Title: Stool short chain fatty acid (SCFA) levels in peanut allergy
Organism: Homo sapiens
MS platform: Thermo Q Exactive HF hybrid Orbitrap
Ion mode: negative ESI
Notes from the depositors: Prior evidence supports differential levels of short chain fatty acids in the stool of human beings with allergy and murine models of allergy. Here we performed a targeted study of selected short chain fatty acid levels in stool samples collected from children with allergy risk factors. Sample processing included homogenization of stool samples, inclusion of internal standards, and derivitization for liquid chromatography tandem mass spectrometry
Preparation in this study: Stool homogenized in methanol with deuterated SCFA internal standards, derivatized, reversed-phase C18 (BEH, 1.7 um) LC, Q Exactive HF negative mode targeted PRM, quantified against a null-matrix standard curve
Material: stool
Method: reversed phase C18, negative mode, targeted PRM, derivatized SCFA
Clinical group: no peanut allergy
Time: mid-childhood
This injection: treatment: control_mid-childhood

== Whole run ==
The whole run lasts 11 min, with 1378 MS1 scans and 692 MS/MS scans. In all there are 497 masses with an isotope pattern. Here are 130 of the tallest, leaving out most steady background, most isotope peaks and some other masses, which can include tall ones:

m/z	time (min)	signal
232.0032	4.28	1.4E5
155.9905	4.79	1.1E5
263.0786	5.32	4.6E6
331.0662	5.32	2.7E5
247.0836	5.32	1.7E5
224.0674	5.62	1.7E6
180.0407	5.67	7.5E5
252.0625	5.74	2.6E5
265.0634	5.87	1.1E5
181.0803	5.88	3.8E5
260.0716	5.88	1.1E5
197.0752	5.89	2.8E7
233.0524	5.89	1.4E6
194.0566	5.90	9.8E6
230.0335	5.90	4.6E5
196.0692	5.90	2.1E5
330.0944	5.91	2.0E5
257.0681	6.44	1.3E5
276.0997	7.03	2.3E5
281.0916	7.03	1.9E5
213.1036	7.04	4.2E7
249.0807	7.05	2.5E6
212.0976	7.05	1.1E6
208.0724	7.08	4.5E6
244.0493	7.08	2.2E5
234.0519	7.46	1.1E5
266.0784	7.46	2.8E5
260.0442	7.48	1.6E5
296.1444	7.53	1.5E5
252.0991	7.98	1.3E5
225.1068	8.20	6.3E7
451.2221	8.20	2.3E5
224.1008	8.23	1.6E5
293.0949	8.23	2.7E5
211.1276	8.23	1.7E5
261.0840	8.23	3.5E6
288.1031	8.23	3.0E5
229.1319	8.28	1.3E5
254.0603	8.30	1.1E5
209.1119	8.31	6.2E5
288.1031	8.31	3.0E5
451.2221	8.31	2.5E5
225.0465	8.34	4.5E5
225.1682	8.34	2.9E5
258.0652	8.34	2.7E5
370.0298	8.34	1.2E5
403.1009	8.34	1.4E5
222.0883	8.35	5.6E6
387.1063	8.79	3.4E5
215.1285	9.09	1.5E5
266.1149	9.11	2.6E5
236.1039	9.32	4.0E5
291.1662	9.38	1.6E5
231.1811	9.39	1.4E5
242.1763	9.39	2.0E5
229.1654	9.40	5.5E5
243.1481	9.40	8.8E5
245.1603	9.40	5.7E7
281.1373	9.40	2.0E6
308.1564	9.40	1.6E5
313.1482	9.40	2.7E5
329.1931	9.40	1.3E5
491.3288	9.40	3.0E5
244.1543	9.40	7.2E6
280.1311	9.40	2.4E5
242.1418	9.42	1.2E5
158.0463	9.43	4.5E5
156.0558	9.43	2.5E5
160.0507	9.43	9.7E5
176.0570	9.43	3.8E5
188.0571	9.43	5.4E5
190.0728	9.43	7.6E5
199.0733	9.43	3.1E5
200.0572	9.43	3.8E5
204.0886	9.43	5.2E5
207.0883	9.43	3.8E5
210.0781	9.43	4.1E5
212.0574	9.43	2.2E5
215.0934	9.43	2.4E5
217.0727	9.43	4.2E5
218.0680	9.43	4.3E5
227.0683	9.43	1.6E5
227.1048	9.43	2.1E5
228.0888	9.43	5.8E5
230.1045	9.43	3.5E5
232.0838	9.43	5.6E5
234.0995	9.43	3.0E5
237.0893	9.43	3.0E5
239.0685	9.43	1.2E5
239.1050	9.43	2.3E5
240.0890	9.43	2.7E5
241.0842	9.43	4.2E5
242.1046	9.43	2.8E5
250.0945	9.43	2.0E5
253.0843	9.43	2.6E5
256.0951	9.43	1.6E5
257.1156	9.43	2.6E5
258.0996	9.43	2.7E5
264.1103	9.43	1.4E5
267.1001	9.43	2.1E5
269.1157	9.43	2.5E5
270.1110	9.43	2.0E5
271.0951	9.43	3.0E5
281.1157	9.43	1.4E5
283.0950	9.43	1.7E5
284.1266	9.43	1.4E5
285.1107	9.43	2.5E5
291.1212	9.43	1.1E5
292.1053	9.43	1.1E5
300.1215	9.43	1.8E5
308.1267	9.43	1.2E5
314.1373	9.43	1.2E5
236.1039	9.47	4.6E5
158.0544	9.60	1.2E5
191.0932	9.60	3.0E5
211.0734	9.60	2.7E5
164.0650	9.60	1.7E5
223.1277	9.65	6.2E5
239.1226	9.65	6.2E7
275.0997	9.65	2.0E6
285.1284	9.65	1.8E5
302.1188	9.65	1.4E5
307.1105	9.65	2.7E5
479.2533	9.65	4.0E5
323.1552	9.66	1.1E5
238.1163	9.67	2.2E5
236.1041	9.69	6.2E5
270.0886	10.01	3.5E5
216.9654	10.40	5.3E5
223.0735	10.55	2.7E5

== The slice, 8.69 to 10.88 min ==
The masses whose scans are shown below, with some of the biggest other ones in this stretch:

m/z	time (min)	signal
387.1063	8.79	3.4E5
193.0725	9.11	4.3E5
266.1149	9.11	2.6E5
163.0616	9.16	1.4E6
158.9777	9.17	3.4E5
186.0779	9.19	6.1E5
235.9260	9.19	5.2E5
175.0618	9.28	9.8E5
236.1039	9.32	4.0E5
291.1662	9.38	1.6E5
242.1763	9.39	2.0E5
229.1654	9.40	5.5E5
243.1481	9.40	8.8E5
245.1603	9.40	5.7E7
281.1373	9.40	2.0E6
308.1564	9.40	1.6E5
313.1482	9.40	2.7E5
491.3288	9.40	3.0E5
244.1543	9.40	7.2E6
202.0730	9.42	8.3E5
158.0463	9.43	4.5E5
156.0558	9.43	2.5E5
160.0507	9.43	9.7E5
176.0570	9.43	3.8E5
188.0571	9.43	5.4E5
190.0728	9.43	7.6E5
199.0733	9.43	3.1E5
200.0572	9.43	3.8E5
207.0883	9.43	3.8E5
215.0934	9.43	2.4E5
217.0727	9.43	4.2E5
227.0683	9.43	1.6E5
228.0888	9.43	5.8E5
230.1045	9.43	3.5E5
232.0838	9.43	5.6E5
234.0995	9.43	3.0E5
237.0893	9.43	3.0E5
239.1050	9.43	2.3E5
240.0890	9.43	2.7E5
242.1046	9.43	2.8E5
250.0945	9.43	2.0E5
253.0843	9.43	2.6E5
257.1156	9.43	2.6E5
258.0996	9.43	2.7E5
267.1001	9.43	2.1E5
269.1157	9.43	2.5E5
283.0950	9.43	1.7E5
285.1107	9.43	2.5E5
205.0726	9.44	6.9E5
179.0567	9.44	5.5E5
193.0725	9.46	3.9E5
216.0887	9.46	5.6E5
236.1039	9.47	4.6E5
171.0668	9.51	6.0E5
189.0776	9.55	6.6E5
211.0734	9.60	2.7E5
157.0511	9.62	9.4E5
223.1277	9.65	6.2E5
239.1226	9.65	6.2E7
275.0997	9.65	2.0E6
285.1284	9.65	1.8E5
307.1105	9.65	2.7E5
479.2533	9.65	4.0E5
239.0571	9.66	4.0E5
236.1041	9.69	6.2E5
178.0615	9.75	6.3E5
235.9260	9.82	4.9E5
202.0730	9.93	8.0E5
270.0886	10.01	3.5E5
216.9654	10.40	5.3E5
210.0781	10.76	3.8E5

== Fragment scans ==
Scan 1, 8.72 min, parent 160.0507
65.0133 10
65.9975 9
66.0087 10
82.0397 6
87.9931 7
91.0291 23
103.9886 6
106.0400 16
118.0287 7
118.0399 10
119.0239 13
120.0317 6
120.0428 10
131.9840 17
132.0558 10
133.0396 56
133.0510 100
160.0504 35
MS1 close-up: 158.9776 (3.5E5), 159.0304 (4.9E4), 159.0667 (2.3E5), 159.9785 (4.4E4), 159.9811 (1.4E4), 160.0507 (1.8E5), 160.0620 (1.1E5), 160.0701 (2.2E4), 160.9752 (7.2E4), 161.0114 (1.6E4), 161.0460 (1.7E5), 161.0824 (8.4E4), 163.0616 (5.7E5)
Mass differences fit HCN to 133.0396. Low-mass fragments fit 132.0558 C7H6N3-. No confident formula. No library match. The spectrum may be mixed.

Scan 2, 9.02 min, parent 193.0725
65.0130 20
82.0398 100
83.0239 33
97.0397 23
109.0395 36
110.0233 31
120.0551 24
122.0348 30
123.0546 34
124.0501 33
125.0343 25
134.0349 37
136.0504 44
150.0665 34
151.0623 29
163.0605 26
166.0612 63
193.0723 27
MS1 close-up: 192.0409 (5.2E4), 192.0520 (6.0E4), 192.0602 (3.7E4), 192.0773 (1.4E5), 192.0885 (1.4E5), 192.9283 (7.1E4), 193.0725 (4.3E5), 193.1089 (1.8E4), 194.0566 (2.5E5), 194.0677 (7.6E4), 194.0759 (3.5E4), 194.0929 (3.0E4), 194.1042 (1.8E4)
Mass differences fit HCN to 166.0612, CH2O to 163.0605, C2H2O to 151.0623, HNCO to 150.0665. Low-mass fragments fit 166.0612 C7H8N3O2-, 163.0605 C6H11O5-, 151.0623 C6H7N4O-. No confident formula. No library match.

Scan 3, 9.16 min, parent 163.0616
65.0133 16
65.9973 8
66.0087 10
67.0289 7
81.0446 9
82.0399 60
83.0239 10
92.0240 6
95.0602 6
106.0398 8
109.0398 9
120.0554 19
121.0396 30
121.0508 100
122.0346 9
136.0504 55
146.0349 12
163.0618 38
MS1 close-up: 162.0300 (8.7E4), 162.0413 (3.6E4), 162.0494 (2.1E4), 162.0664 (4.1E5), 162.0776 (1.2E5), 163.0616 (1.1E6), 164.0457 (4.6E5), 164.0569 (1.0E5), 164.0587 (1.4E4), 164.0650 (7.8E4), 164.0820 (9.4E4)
Tentative composition C7H7N4O-. This spectrum alone may not be enough to confirm it.
Peak formulas, by exact mass: 163.0618: precursor; 146.0349: C7H4N3O- (loss of NH3); 136.0504: C6H6N3O- (loss of HCN); 122.0346: C5H4N3O- (loss of C2H3N); 121.0508: C5H5N4- (loss of C2H2O); 121.0396: C6H5N2O- (loss of CH2N2); 120.0554: C6H6N3- (loss of HNCO); 109.0398: C5H5N2O- (loss of C2H2N2); 106.0398: C5H4N3- (loss of C2H3NO); 95.0602: C5H7N2- (loss of C2N2O); 83.0239: C3H3N2O- (loss of C4H4N2); 82.0399: C3H4N3- (loss of C4H3NO); 81.0446: C4H5N2- (loss of C3H2N2O); 67.0289: C3H3N2- (loss of C4H4N2O); 65.9973: C3NO- (loss of C4H7N3); 65.0133: C3HN2- (loss of C4H6N2O)

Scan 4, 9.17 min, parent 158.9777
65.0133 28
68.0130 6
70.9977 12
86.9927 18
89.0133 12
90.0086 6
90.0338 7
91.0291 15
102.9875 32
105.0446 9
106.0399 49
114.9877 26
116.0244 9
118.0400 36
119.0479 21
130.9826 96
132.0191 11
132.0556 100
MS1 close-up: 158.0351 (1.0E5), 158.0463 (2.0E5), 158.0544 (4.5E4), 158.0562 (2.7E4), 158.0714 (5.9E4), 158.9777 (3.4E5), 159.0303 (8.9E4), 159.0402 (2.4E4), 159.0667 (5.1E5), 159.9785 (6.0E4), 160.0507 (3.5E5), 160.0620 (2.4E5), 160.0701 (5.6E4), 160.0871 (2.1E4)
Likely magnesium adduct ion: MgC2N4O2Na-. The spectrum may be mixed.

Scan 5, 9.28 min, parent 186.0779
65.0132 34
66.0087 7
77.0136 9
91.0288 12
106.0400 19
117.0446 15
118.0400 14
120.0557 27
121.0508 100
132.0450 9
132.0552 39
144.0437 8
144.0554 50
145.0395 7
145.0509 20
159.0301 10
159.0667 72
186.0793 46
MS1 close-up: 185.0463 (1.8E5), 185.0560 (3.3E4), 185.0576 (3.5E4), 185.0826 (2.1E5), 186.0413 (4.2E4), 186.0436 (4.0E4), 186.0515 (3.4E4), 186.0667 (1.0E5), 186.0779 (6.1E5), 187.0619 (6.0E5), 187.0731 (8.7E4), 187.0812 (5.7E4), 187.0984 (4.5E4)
Tentative composition C9H8N5-. This ion alone may not settle the call.
Peak formulas, by exact mass: 186.0793: precursor; 159.0667: C8H7N4- (loss of HCN); 145.0509: C7H5N4- (loss of C2H3N); 144.0554: C8H6N3- (loss of CH2N2); 121.0508: C5H5N4- (loss of C4H3N); 120.0557: C6H6N3- (loss of C3H2N2); 118.0400: C6H4N3- (loss of C3H4N2); 117.0446: C7H5N2- (loss of C2H3N3); 106.0400: C5H4N3- (loss of C4H4N2); 77.0136: C4HN2- (loss of C5H7N3)

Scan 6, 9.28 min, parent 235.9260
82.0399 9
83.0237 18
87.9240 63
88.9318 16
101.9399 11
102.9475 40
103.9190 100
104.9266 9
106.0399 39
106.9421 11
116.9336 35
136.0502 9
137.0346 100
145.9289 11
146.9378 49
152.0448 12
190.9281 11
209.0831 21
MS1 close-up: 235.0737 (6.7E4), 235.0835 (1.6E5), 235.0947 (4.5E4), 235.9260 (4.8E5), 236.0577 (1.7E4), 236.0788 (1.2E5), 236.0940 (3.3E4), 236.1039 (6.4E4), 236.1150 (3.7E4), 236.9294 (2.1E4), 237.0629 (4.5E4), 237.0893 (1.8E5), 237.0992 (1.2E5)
Likely inorganic or metal-containing ion.

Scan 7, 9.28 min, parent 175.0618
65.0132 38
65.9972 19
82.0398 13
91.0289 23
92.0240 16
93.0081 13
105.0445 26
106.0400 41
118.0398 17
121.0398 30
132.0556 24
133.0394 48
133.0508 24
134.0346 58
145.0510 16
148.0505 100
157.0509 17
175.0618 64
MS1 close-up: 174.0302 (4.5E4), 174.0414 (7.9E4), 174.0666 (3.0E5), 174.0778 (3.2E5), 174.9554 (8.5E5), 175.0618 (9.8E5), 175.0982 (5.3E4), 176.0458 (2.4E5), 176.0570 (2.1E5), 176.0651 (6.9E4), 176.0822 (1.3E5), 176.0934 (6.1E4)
Tentative composition C7H11O5-. Much of the strong signal is not assigned to this ion. The spectrum may be mixed.

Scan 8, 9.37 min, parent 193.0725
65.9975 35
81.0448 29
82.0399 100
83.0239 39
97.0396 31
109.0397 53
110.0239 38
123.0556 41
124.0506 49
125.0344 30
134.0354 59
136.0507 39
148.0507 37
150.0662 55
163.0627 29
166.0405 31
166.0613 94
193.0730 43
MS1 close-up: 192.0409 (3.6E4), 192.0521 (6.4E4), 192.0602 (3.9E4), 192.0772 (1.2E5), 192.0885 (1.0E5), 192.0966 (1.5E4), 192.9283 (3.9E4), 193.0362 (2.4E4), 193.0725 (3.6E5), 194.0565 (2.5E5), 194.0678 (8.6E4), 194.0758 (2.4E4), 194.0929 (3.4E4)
Mass differences fit HCN to 166.0613, CH2O to 163.0627, HNCO to 150.0662, CH3NO to 148.0507. Low-mass fragments fit 148.0507 C7H6N3O-, 136.0507 C6H6N3O-, 123.0556 C6H7N2O-, 110.0239 C5H4NO2-. No confident formula. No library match.

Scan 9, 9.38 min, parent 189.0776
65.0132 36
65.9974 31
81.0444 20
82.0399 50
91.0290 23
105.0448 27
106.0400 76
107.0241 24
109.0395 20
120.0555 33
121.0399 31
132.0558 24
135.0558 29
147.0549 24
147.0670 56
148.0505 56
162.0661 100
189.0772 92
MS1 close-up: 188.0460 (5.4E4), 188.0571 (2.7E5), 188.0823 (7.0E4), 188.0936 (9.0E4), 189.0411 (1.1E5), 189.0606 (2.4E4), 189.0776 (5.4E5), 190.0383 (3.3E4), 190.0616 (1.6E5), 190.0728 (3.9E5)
Mass differences fit HCN to 162.0661, C2H2O to 147.0670. Low-mass fragments fit 147.0670 C7H7N4-, 132.0558 C7H6N3-, 121.0399 C6H5N2O-. No confident formula. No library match.

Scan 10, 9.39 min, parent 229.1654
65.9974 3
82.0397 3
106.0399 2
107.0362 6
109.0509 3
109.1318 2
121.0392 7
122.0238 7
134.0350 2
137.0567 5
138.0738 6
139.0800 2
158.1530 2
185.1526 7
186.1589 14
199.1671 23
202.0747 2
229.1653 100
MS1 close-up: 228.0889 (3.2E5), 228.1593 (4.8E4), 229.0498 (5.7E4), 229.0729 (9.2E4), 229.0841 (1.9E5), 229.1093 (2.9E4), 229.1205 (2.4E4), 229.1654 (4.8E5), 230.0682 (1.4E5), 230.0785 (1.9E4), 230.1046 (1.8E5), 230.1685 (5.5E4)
Mass differences fit HNCO to 186.1589. No confident formula. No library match.

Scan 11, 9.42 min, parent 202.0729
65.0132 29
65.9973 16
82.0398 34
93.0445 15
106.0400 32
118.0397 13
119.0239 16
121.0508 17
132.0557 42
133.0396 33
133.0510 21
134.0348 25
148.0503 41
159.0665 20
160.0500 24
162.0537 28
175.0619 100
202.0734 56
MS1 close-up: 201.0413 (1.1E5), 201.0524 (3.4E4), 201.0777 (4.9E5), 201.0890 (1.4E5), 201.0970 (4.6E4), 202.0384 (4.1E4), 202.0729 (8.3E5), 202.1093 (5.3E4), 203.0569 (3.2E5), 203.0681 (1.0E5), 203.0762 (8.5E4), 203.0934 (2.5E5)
Tentative composition C9H8N5O-.
Peak formulas, by exact mass: 202.0734: precursor; 175.0619: C8H7N4O- (loss of HCN); 162.0537: C7H6N4O-•; 159.0665: C8H7N4- (loss of HNCO); 148.0503: C7H6N3O- (loss of C2H2N2); 134.0348: C6H4N3O- (loss of C3H4N2); 133.0510: C6H5N4- (loss of C3H3NO); 133.0396: C7H5N2O- (loss of C2H3N3); 132.0557: C7H6N3- (loss of C2H2N2O); 121.0508: C5H5N4- (loss of C4H3NO); 118.0397: C6H4N3- (loss of C3H4N2O); 106.0400: C5H4N3- (loss of C4H4N2O); 93.0445: C5H5N2- (loss of C4H3N3O); 82.0398: C3H4N3- (loss of C6H4N2O); 65.9973: C3NO- (loss of C6H8N4)

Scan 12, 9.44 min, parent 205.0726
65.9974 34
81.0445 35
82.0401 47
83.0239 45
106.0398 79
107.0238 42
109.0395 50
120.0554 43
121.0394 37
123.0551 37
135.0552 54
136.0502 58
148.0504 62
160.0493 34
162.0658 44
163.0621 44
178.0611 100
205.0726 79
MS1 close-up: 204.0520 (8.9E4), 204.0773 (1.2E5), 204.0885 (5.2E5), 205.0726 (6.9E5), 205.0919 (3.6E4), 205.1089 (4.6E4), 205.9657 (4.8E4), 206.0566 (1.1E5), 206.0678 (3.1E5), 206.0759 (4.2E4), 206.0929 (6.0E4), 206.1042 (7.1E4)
Tentative composition C9H9N4O2-. Possibly formed in the source.
Peak formulas, by exact mass: 205.0726: precursor; 178.0611: C8H8N3O2- (loss of HCN); 163.0621: C7H7N4O- (loss of C2H2O); 162.0658: C8H8N3O- (loss of HNCO); 148.0504: C7H6N3O- (loss of C2H3NO); 136.0502: C6H6N3O- (loss of C3H3NO); 135.0552: C7H7N2O- (loss of C2H2N2O); 123.0551: C6H7N2O- (loss of C3H2N2O); 121.0394: C6H5N2O- (loss of C3H4N2O); 120.0554: C6H6N3- (loss of C3H3NO2); 109.0395: C5H5N2O- (loss of C4H4N2O); 107.0238: C5H3N2O- (loss of C4H6N2O); 106.0398: C5H4N3- (loss of C4H5NO2); 83.0239: C3H3N2O- (loss of C6H6N2O); 82.0401: C3H4N3- (loss of C6H5NO2); 65.9974: C3NO- (loss of C6H9N3O)

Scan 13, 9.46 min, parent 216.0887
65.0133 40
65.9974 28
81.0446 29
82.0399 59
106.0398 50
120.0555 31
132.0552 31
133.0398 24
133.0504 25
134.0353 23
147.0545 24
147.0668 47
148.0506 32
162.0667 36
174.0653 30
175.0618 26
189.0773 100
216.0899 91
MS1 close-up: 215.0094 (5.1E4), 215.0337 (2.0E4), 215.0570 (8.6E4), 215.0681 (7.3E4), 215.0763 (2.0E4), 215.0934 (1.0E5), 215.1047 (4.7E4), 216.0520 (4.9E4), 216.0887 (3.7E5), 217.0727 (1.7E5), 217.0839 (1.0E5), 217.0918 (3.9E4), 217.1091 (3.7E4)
Mass differences fit HCN to 189.0773. Low-mass fragments fit 148.0506 C7H6N3O-, 147.0668 C7H7N4-, 133.0504 C5H9O4-, 133.0398 C7H5N2O-. No confident formula. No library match.

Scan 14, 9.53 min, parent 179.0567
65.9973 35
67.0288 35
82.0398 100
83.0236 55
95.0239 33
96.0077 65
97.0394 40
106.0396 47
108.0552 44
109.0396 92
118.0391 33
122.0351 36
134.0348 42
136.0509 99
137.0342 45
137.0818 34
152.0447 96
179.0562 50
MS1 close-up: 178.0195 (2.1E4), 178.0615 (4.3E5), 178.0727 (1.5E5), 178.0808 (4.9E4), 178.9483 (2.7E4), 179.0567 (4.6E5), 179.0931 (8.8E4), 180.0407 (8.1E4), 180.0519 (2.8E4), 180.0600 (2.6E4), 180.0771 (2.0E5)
Mass differences fit HCN to 152.0447, HNCO to 136.0509, CH3NO to 134.0348. Low-mass fragments fit 122.0351 C5H4N3O-. No confident formula. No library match.

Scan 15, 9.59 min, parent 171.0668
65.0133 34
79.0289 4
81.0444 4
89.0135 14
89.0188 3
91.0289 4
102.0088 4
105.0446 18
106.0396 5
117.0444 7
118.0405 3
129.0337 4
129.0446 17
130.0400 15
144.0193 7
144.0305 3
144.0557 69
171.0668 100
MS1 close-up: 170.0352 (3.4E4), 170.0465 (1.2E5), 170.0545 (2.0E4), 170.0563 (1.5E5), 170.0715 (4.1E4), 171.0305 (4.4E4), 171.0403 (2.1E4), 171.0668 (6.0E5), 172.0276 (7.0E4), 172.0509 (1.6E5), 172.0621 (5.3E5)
Tentative composition C9H7N4-. This ion alone may not settle the call.
Peak formulas, by exact mass: 171.0668: precursor; 144.0557: C8H6N3- (loss of HCN); 130.0400: C7H4N3- (loss of C2H3N); 129.0446: C8H5N2- (loss of CH2N2); 117.0444: C7H5N2- (loss of C2H2N2); 105.0446: C6H5N2- (loss of C3H2N2); 91.0289: C5H3N2- (loss of C4H4N2)

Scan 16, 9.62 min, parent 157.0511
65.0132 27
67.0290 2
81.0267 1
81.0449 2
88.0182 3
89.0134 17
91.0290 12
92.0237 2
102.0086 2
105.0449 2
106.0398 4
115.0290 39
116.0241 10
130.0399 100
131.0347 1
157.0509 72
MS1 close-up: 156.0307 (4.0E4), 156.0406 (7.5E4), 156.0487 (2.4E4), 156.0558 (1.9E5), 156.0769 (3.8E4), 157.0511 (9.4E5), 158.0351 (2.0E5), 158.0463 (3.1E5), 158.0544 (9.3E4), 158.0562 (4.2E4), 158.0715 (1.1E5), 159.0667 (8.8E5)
C8H5N4-; most likely C8H6N4 as [M-H]-. No structure assigned.
Peak formulas, by exact mass: 157.0509: precursor; 130.0399: C7H4N3- (loss of HCN); 91.0290: C5H3N2- (loss of C3H2N2)

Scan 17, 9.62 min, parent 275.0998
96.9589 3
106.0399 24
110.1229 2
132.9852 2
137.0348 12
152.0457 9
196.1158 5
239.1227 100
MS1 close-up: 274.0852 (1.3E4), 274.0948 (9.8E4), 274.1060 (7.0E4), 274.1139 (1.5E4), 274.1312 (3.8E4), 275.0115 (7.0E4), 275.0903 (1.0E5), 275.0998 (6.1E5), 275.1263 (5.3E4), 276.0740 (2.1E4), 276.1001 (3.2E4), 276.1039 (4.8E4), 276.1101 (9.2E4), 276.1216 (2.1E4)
Mass differences fit HCl to 239.1227. Low-mass fragments fit 152.0457 C6H6N3O2-, 137.0348 C6H5N2O2-. No confident formula. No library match.

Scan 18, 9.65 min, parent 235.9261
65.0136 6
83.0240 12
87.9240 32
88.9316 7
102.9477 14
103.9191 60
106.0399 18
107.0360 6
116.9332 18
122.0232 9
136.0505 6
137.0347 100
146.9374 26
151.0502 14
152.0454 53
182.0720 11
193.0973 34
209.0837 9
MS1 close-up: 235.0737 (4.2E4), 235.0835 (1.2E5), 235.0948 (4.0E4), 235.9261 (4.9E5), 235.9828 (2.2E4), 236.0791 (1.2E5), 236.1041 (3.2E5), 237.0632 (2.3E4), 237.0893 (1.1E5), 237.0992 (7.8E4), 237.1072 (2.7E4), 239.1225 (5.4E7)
Likely inorganic or metal-containing ion. The spectrum may be mixed.

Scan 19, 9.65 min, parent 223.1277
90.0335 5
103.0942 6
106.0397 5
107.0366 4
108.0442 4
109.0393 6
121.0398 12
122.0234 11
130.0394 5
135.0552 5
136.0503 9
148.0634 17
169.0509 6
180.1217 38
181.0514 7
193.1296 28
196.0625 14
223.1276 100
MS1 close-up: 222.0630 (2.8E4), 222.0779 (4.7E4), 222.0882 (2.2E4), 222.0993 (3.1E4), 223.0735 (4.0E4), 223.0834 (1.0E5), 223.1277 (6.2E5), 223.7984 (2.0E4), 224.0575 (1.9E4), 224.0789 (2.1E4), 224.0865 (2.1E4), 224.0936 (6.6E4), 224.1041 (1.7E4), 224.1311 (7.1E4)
Mass differences fit HNCO to 180.1217. No confident formula. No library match.

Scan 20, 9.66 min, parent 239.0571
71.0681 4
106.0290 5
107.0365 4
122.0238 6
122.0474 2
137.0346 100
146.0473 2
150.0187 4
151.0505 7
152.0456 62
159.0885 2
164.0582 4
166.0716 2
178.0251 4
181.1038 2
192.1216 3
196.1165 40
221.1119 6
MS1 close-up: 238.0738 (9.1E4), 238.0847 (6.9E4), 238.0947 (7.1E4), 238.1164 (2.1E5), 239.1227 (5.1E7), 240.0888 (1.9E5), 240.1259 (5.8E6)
Low-mass fragments fit 122.0238 C6H4NO2-. No confident formula. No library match. The spectrum may be mixed.

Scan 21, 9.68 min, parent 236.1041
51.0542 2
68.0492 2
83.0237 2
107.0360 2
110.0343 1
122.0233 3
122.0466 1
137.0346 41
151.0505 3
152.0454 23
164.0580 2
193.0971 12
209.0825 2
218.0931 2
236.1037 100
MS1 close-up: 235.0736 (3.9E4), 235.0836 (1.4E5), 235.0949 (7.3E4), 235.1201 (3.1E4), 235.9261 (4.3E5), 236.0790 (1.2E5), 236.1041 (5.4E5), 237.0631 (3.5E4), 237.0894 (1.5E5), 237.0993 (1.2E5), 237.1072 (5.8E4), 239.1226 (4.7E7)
C11H14N3O3-; most likely C11H15N3O3 as [M-H]-. No structure assigned.
Possible structures for C11H15N3O3 [M-H]- (probability): N'-(4-nitrophenyl)pentanehydrazide, CCCCC(=O)NNc1ccc([N+](=O)[O-])cc1 0.25; CC(C)CC(=O)NNc1ccc([N+](=O)[O-])cc1 (in silico) 0.04; something else 0.71
Peak formulas, by exact mass: 236.1037: precursor; 218.0931: C11H12N3O2- (loss of H2O); 193.0971: C10H13N2O2- (loss of HNCO); 152.0454: C6H6N3O2- (loss of C5H8O); 151.0505: C7H7N2O2- (loss of C4H7NO); 137.0346: C6H5N2O2- (loss of C5H9NO)

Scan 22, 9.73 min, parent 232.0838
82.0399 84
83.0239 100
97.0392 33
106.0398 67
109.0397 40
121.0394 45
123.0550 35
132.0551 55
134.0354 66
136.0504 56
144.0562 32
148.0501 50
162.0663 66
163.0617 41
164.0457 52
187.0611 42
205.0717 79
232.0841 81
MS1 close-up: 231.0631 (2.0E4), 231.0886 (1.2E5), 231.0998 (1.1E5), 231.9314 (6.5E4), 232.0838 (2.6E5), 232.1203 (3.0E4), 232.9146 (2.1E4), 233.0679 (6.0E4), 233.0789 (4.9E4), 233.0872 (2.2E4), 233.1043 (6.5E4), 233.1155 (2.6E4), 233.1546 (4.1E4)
Tentative composition C10H10N5O2-.
Peak formulas, by exact mass: 232.0841: precursor; 205.0717: C9H9N4O2- (loss of HCN); 187.0611: C9H7N4O- (loss of CH3NO); 164.0457: C7H6N3O2- (loss of C3H4N2); 163.0617: C7H7N4O- (loss of C3H3NO); 162.0663: C8H8N3O- (loss of C2H2N2O); 148.0501: C7H6N3O- (loss of C3H4N2O); 144.0562: C8H6N3- (loss of C2H4N2O2); 136.0504: C6H6N3O- (loss of C4H4N2O); 134.0354: C6H4N3O- (loss of C4H6N2O); 121.0394: C6H5N2O- (loss of C4H5N3O); 109.0397: C5H5N2O- (loss of C5H5N3O); 106.0398: C5H4N3- (loss of C5H6N2O2); 83.0239: C3H3N2O- (loss of C7H7N3O); 82.0399: C3H4N3- (loss of C7H6N2O2)

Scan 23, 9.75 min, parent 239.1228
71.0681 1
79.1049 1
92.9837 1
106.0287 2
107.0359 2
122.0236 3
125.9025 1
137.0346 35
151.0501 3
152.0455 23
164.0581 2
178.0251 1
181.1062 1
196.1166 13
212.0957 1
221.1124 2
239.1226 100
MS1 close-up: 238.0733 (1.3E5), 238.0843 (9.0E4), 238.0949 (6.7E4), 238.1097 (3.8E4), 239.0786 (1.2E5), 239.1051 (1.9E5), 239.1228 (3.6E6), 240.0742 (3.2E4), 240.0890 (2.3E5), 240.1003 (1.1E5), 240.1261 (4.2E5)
Mass differences fit HNCO to 196.1166. No confident formula. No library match.

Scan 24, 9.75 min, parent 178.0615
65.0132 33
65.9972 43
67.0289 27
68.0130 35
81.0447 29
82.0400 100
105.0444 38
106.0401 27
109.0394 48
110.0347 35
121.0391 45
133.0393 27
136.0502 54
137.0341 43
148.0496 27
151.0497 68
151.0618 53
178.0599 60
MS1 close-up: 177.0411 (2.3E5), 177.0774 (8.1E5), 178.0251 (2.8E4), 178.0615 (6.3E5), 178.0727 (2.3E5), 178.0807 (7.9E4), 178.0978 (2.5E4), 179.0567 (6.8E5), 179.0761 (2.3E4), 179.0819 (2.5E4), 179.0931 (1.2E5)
Mass differences fit HCN to 151.0497, CH2O to 148.0496, C2H2O to 136.0502, CH3NO to 133.0393. No confident formula. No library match.

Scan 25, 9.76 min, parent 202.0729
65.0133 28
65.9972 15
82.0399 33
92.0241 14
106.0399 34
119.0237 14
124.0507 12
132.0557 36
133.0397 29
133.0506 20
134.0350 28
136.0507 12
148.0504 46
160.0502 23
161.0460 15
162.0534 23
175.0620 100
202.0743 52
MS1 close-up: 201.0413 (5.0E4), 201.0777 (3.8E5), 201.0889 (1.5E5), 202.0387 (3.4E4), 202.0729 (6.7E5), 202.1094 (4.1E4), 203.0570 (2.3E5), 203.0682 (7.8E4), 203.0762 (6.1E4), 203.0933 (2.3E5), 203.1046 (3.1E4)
Mass differences fit HCN to 175.0620. Low-mass fragments fit 134.0350 C6H4N3O-, 124.0507 C5H6N3O-. No confident formula. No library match.

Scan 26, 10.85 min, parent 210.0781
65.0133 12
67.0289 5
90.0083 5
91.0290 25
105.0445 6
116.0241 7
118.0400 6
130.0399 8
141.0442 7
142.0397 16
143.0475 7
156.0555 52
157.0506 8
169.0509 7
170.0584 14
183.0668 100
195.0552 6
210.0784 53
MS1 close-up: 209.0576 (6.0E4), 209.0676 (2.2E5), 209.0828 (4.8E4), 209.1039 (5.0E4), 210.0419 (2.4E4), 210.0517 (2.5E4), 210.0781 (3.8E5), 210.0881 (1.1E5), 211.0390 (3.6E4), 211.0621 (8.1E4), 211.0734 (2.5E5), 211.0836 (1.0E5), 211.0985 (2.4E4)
C11H8N5-; most likely C11H9N5 as [M-H]-. No structure assigned.
Peak formulas, by exact mass: 210.0784: precursor; 183.0668: C10H7N4- (loss of HCN); 170.0584: C9H6N4-•; 169.0509: C9H5N4- (loss of C2H3N); 157.0506: C8H5N4- (loss of C3H3N); 156.0555: C9H6N3- (loss of C2H2N2); 130.0399: C7H4N3- (loss of C4H4N2); 118.0400: C6H4N3- (loss of C5H4N2); 105.0445: C6H5N2- (loss of C5H3N3); 91.0290: C5H3N2- (loss of C6H5N3)

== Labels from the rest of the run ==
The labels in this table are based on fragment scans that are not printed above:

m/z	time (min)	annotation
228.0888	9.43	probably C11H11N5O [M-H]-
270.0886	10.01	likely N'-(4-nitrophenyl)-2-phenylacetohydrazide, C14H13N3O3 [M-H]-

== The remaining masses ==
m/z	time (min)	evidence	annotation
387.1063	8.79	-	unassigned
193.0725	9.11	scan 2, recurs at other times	unassigned (perhaps background, or a peak's tail)
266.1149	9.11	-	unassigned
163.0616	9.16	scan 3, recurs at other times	tentatively C7H7N4O- (perhaps background, or a peak's tail)
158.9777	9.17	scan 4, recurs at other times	probably a magnesium adduct ion (perhaps background, or a peak's tail)
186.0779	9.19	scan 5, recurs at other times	tentatively C9H8N5- (perhaps background, or a peak's tail)
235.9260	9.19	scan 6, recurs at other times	probably an inorganic or metal-containing ion (perhaps background, or a peak's tail)
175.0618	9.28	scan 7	tentatively C7H11O5- (the spectrum may be mixed)
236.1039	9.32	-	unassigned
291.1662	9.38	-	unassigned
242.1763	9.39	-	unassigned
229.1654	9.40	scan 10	unassigned
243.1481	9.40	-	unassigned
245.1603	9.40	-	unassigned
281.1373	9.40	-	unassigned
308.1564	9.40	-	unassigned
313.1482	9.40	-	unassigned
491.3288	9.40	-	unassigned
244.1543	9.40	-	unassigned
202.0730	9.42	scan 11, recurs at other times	tentatively C9H8N5O- (perhaps background, or a peak's tail)
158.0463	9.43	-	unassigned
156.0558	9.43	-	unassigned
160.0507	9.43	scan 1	unassigned
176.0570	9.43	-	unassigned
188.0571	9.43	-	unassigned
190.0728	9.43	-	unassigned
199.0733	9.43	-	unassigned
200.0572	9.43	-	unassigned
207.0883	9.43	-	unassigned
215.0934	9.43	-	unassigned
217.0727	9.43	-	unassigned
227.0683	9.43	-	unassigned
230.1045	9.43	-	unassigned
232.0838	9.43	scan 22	tentatively C10H10N5O2-
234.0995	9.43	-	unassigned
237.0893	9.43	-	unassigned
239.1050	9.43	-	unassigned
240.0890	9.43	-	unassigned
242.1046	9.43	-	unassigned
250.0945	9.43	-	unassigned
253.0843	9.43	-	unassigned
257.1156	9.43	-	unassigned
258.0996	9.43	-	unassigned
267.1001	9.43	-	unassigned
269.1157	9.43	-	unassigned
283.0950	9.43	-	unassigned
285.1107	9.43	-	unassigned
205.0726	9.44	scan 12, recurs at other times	tentatively C9H9N4O2- (perhaps background, or a peak's tail)
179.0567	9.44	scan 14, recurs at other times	unassigned (perhaps background, or a peak's tail)
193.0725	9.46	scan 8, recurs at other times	unassigned (perhaps background, or a peak's tail)
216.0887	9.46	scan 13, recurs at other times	unassigned (perhaps background, or a peak's tail)
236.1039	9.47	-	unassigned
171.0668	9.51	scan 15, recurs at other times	tentatively C9H7N4- (perhaps background, or a peak's tail)
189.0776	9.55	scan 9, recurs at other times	unassigned (perhaps background, or a peak's tail)
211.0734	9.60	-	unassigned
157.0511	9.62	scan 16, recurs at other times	probably C8H6N4 [M-H]- (perhaps background, or a peak's tail)
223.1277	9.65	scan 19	unassigned
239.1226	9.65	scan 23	unassigned
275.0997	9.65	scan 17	unassigned
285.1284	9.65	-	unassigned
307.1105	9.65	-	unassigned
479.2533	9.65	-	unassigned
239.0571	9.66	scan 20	unassigned
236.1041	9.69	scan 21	probably C11H15N3O3 [M-H]-
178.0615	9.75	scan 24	unassigned
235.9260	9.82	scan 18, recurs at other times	probably an inorganic or metal-containing ion (perhaps background, or a peak's tail)
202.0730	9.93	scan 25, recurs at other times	unassigned (perhaps background, or a peak's tail)
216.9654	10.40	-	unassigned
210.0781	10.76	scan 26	probably C11H9N5 [M-H]-